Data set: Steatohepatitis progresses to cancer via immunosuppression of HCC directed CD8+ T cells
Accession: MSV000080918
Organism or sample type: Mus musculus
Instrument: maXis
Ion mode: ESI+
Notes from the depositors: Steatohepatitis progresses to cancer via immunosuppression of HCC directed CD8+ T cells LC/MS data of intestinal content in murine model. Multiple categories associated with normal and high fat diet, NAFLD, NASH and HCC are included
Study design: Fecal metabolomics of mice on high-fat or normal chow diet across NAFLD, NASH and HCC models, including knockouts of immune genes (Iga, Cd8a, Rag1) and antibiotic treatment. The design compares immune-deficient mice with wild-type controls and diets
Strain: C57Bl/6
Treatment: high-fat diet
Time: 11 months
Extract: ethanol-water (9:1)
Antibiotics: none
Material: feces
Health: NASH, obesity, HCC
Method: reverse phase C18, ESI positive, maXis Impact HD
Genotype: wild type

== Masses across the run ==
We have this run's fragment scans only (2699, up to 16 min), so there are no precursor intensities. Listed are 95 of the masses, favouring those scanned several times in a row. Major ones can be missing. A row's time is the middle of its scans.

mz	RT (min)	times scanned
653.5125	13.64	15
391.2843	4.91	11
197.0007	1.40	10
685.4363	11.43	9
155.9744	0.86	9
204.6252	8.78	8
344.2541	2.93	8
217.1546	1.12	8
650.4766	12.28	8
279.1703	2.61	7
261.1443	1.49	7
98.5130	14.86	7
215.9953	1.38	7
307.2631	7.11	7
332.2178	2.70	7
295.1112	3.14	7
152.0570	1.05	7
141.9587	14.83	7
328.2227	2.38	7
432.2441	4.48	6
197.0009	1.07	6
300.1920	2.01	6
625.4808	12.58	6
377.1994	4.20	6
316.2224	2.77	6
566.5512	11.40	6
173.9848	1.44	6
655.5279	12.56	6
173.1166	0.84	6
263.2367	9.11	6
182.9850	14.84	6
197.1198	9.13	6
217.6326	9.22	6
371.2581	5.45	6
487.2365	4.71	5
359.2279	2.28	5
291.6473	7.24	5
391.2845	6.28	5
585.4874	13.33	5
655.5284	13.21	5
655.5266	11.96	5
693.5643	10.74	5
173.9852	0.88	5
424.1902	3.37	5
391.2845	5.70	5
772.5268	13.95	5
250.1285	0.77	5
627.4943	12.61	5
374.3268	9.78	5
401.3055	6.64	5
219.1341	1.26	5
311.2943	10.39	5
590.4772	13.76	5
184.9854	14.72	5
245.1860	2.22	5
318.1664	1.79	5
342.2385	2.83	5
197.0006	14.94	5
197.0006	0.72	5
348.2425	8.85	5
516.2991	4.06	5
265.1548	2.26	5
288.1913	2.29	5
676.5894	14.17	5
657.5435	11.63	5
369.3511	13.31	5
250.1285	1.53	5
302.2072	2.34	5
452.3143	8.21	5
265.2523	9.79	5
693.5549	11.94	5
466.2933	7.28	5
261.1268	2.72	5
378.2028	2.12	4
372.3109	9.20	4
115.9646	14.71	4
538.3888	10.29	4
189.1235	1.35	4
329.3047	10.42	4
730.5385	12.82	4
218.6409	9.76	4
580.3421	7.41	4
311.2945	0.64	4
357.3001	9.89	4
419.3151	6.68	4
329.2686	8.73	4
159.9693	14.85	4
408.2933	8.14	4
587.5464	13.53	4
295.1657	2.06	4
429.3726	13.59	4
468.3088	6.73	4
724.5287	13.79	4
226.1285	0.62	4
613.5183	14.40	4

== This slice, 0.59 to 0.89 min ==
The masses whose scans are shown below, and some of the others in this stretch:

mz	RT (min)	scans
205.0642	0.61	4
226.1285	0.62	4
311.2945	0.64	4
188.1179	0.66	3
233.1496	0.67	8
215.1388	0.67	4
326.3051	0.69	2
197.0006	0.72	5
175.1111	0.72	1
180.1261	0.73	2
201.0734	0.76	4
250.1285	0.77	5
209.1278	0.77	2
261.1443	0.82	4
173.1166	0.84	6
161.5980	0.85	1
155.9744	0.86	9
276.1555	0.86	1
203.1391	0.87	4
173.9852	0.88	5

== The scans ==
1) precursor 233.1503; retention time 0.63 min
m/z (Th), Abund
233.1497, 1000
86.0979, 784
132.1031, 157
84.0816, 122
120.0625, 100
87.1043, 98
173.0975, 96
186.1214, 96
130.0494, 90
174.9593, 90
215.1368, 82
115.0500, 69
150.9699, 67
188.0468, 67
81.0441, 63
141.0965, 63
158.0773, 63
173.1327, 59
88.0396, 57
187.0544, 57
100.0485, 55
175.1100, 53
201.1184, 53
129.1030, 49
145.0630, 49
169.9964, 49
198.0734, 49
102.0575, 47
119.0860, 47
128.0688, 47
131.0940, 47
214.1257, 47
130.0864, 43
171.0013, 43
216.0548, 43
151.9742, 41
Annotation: Ion formula probably C10H21N2O4+.

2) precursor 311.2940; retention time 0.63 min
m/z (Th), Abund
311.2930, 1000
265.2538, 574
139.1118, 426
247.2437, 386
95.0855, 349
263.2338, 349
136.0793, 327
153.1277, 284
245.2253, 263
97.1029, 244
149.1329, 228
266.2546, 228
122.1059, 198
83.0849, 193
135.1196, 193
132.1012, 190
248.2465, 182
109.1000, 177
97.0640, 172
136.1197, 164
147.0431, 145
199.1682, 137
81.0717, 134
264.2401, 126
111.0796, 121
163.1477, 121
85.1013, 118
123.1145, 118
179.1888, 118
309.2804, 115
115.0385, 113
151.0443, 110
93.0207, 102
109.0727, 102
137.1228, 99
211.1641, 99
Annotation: Mass differences fit C2H6O to 265.2538. By mass alone: 153.1277 C10H17O+, 95.0855 C7H11+, 85.1013 C6H13+, 83.0849 C6H11+. No confident formula. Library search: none.

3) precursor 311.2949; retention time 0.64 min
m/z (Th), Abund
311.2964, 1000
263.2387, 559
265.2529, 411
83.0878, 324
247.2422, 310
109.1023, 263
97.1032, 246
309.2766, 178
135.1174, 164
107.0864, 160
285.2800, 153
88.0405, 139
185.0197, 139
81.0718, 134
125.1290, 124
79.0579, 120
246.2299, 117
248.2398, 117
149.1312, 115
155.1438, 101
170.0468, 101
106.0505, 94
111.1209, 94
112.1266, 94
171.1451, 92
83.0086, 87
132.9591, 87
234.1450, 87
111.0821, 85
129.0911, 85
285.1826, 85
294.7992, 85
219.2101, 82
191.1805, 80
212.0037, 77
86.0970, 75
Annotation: Mass differences fit C2H6O to 265.2529. By mass alone: 155.1438 C10H19O+, 107.0864 C8H11+, 106.0505 C3H8NO3+, 86.0970 C5H12N+. No confident formula. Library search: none.

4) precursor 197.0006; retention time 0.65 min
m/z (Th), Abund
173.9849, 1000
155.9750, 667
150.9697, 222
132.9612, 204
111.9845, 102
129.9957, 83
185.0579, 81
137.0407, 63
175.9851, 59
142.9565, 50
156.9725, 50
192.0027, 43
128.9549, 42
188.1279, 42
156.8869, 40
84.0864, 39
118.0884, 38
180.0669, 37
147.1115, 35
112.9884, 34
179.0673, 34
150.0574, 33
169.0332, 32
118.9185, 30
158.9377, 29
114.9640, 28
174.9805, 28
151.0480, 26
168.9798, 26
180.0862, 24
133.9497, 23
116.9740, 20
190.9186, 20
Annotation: Likely inorganic or metal-containing ion. (p = 0.80)

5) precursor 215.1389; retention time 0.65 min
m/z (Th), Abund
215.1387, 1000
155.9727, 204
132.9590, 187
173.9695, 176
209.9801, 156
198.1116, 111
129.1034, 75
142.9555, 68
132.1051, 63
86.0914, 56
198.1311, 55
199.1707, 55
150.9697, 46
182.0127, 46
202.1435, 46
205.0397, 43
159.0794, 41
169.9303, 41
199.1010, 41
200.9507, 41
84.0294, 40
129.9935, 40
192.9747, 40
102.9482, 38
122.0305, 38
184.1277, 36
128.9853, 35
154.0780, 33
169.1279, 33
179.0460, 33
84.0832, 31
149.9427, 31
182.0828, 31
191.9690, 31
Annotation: Ion formula probably C10H19N2O3+. A better scan would help confirm this.

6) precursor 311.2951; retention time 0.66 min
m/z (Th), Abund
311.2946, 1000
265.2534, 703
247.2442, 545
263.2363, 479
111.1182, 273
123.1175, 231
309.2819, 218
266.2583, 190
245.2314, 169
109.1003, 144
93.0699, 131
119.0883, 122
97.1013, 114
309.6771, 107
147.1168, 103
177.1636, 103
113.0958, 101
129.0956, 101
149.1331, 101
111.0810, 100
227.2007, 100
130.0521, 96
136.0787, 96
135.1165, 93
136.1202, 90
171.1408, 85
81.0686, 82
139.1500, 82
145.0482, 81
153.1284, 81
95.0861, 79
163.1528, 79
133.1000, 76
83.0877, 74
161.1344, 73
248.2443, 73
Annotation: C20H39O2+; most likely C20H38O2 as [M+H]+. No structure assigned.

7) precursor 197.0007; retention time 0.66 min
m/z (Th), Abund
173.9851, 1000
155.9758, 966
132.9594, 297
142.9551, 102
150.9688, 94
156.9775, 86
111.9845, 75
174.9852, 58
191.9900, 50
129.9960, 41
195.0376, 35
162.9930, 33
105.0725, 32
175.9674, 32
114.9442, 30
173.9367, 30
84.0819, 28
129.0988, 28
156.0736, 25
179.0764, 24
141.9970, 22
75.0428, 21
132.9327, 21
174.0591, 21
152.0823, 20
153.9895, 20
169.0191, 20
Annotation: Likely inorganic or metal-containing ion. (p = 0.80)

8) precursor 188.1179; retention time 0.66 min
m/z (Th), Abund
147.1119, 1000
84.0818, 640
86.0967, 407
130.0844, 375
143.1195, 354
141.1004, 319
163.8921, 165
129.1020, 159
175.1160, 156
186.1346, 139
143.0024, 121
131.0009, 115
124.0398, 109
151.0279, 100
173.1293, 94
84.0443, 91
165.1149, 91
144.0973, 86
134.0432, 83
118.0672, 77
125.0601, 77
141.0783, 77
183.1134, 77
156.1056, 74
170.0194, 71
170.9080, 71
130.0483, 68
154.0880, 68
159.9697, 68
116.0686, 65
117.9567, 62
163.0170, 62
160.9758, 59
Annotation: By mass alone: 86.0967 C5H12N+, 84.0818 C5H10N+. Often a marker: 86.0967 (leucine or isoleucine immonium), 84.0818 (lysine or pipecolate immonium); isomers are possible. No confident formula. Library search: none.

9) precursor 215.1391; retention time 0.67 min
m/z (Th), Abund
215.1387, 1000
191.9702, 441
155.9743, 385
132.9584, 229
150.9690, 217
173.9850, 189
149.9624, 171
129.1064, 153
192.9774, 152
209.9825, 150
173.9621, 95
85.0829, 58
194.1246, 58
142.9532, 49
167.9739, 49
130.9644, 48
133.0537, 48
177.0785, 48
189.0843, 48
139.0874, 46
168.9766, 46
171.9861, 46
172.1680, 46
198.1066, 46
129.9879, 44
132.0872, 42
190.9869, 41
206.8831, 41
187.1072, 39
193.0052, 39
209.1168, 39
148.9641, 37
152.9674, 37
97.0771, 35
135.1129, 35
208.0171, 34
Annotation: Ion formula probably C10H19N2O3+. A better scan would help confirm this. Some main peaks are unassigned, so the spectrum may be mixed.

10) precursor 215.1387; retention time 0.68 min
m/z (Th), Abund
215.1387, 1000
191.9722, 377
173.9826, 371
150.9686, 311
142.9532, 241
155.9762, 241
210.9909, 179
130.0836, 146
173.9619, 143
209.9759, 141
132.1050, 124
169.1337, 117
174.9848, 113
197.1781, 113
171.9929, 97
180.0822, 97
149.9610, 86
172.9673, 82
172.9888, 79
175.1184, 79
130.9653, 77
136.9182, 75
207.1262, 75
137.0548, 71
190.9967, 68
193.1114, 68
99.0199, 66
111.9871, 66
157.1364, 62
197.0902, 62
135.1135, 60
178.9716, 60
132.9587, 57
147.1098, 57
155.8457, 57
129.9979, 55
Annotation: Ion formula probably C10H19N2O3+. A better scan would help confirm this. Some main peaks are unassigned, so the spectrum may be mixed.

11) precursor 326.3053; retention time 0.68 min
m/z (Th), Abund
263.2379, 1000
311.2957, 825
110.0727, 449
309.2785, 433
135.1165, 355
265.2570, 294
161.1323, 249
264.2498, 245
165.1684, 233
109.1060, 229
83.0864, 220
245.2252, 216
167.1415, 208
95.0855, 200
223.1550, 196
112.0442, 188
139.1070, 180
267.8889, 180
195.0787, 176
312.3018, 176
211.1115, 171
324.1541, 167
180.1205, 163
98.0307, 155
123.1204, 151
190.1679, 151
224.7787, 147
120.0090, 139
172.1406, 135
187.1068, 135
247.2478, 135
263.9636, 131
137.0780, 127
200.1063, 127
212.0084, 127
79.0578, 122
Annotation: Composition C20H40NO2+; not identified further.

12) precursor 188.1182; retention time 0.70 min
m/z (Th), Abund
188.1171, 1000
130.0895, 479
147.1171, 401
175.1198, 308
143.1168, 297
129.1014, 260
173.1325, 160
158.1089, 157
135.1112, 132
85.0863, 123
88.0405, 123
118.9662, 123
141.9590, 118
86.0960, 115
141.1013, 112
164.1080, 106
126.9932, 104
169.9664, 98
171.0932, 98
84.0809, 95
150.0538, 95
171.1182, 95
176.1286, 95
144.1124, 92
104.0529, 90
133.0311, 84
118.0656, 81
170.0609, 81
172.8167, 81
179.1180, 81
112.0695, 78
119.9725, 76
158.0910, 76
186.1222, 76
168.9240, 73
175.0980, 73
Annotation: Mass differences fit NH3 to 171.0932, CH2O to 158.1089. By mass alone: 147.1171 C11H15+, 118.0656 C8H8N+, 86.0960 C5H12N+, 84.0809 C5H10N+. Often a marker: 86.0960 (leucine or isoleucine immonium), 84.0809 (lysine or pipecolate immonium); isomers are possible. No confident formula. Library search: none.

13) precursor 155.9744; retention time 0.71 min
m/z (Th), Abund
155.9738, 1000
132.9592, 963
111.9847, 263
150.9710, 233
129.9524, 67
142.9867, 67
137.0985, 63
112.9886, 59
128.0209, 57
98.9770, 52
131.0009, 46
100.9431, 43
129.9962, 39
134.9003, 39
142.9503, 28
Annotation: Likely inorganic or metal-containing ion. (p = 0.80)

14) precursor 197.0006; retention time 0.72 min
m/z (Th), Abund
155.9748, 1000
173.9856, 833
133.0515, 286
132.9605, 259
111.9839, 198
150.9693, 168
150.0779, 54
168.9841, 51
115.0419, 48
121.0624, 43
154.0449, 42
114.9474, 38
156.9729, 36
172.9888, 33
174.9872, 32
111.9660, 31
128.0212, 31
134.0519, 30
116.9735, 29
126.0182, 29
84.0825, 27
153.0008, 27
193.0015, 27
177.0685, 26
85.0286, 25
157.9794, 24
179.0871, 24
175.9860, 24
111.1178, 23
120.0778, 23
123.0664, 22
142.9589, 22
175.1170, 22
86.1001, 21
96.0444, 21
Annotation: Likely inorganic or metal-containing ion. (p = 0.80)

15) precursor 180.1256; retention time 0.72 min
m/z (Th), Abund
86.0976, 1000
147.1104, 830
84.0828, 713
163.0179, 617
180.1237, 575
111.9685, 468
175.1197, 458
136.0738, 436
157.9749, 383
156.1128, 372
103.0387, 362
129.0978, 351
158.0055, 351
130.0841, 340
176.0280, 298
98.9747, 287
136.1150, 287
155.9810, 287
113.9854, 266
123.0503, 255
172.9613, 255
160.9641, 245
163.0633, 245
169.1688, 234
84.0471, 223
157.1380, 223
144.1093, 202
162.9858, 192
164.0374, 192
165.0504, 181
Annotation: No confident formula. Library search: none.

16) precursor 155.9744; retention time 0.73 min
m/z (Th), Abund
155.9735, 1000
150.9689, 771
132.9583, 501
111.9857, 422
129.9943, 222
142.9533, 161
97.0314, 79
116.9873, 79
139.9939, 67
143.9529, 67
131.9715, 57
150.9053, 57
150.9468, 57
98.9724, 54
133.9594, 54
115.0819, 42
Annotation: Likely inorganic or metal-containing ion. (p = 0.80)

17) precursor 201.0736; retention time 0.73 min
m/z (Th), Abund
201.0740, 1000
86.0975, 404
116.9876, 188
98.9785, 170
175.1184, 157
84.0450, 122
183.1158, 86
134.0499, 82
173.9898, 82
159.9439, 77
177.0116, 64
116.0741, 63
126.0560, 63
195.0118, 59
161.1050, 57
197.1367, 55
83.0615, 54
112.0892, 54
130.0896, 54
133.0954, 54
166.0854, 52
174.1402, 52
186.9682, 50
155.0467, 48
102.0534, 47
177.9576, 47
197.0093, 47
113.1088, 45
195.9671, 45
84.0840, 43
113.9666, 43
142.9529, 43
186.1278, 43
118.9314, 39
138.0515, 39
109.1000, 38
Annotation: By mass alone: 126.0560 C6H8NO2+, 84.0450 C4H6NO+. Often a marker: 84.0450 (glutamate or glutamine fragment); isomers are possible. No confident formula. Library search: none.

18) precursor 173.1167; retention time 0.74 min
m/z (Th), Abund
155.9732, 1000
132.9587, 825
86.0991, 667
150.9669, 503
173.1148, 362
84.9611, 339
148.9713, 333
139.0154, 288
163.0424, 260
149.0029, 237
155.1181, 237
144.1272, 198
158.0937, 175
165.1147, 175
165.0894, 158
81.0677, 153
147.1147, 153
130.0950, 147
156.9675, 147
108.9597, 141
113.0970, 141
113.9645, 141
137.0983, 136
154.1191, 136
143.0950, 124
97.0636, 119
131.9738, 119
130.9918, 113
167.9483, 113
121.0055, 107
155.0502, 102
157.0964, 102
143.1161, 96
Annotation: Mass differences fit C2H4O2 to 113.0970. By mass alone: 113.0970 C7H13O+. No confident formula. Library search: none.

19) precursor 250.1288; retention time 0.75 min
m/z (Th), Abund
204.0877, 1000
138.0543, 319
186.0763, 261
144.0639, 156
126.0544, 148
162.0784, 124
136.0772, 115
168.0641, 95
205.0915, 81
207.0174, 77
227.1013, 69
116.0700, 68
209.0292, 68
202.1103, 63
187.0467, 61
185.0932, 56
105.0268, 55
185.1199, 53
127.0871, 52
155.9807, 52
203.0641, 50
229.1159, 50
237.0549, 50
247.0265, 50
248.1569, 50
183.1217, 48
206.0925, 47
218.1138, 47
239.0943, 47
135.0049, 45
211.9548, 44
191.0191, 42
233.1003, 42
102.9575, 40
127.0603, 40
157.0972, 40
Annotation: C10H20NO6+; most likely C10H19NO6 as [M+H]+. No structure assigned. (p = 0.81).
Ranked candidates for C10H19NO6 [M+H]+:
  CCOC1OC(CO)C(O)C(O)C1NC(C)=O: 0.39
  COC1OC(CO)C(O)C(OC)C1NC(C)=O: 0.21
  not listed: 0.40
Peak formulas, by exact mass:
  204.0877: C8H14NO5+
  186.0763: C8H12NO4+
  126.0544: C6H8NO2+
  116.0700: C5H10NO2+

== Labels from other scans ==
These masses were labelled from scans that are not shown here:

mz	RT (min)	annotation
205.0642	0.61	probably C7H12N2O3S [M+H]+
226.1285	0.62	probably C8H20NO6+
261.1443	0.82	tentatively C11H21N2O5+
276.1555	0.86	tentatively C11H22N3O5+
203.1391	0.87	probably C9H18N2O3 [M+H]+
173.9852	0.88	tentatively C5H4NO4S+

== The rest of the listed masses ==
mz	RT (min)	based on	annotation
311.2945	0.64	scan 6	probably C20H38O2 [M+H]+
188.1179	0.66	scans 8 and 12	unlabelled
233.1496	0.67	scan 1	tentatively C10H21N2O4+
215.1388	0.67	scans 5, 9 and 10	tentatively C10H19N2O3+
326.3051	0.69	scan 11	probably C20H40NO2+
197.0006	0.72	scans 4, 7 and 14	probably an inorganic or metal-containing ion
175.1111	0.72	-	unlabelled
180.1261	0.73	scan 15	unlabelled
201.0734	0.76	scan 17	unlabelled
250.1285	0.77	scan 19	probably C10H19NO6 [M+H]+
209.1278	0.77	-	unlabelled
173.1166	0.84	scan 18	unlabelled
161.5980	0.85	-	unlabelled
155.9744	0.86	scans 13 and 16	probably an inorganic or metal-containing ion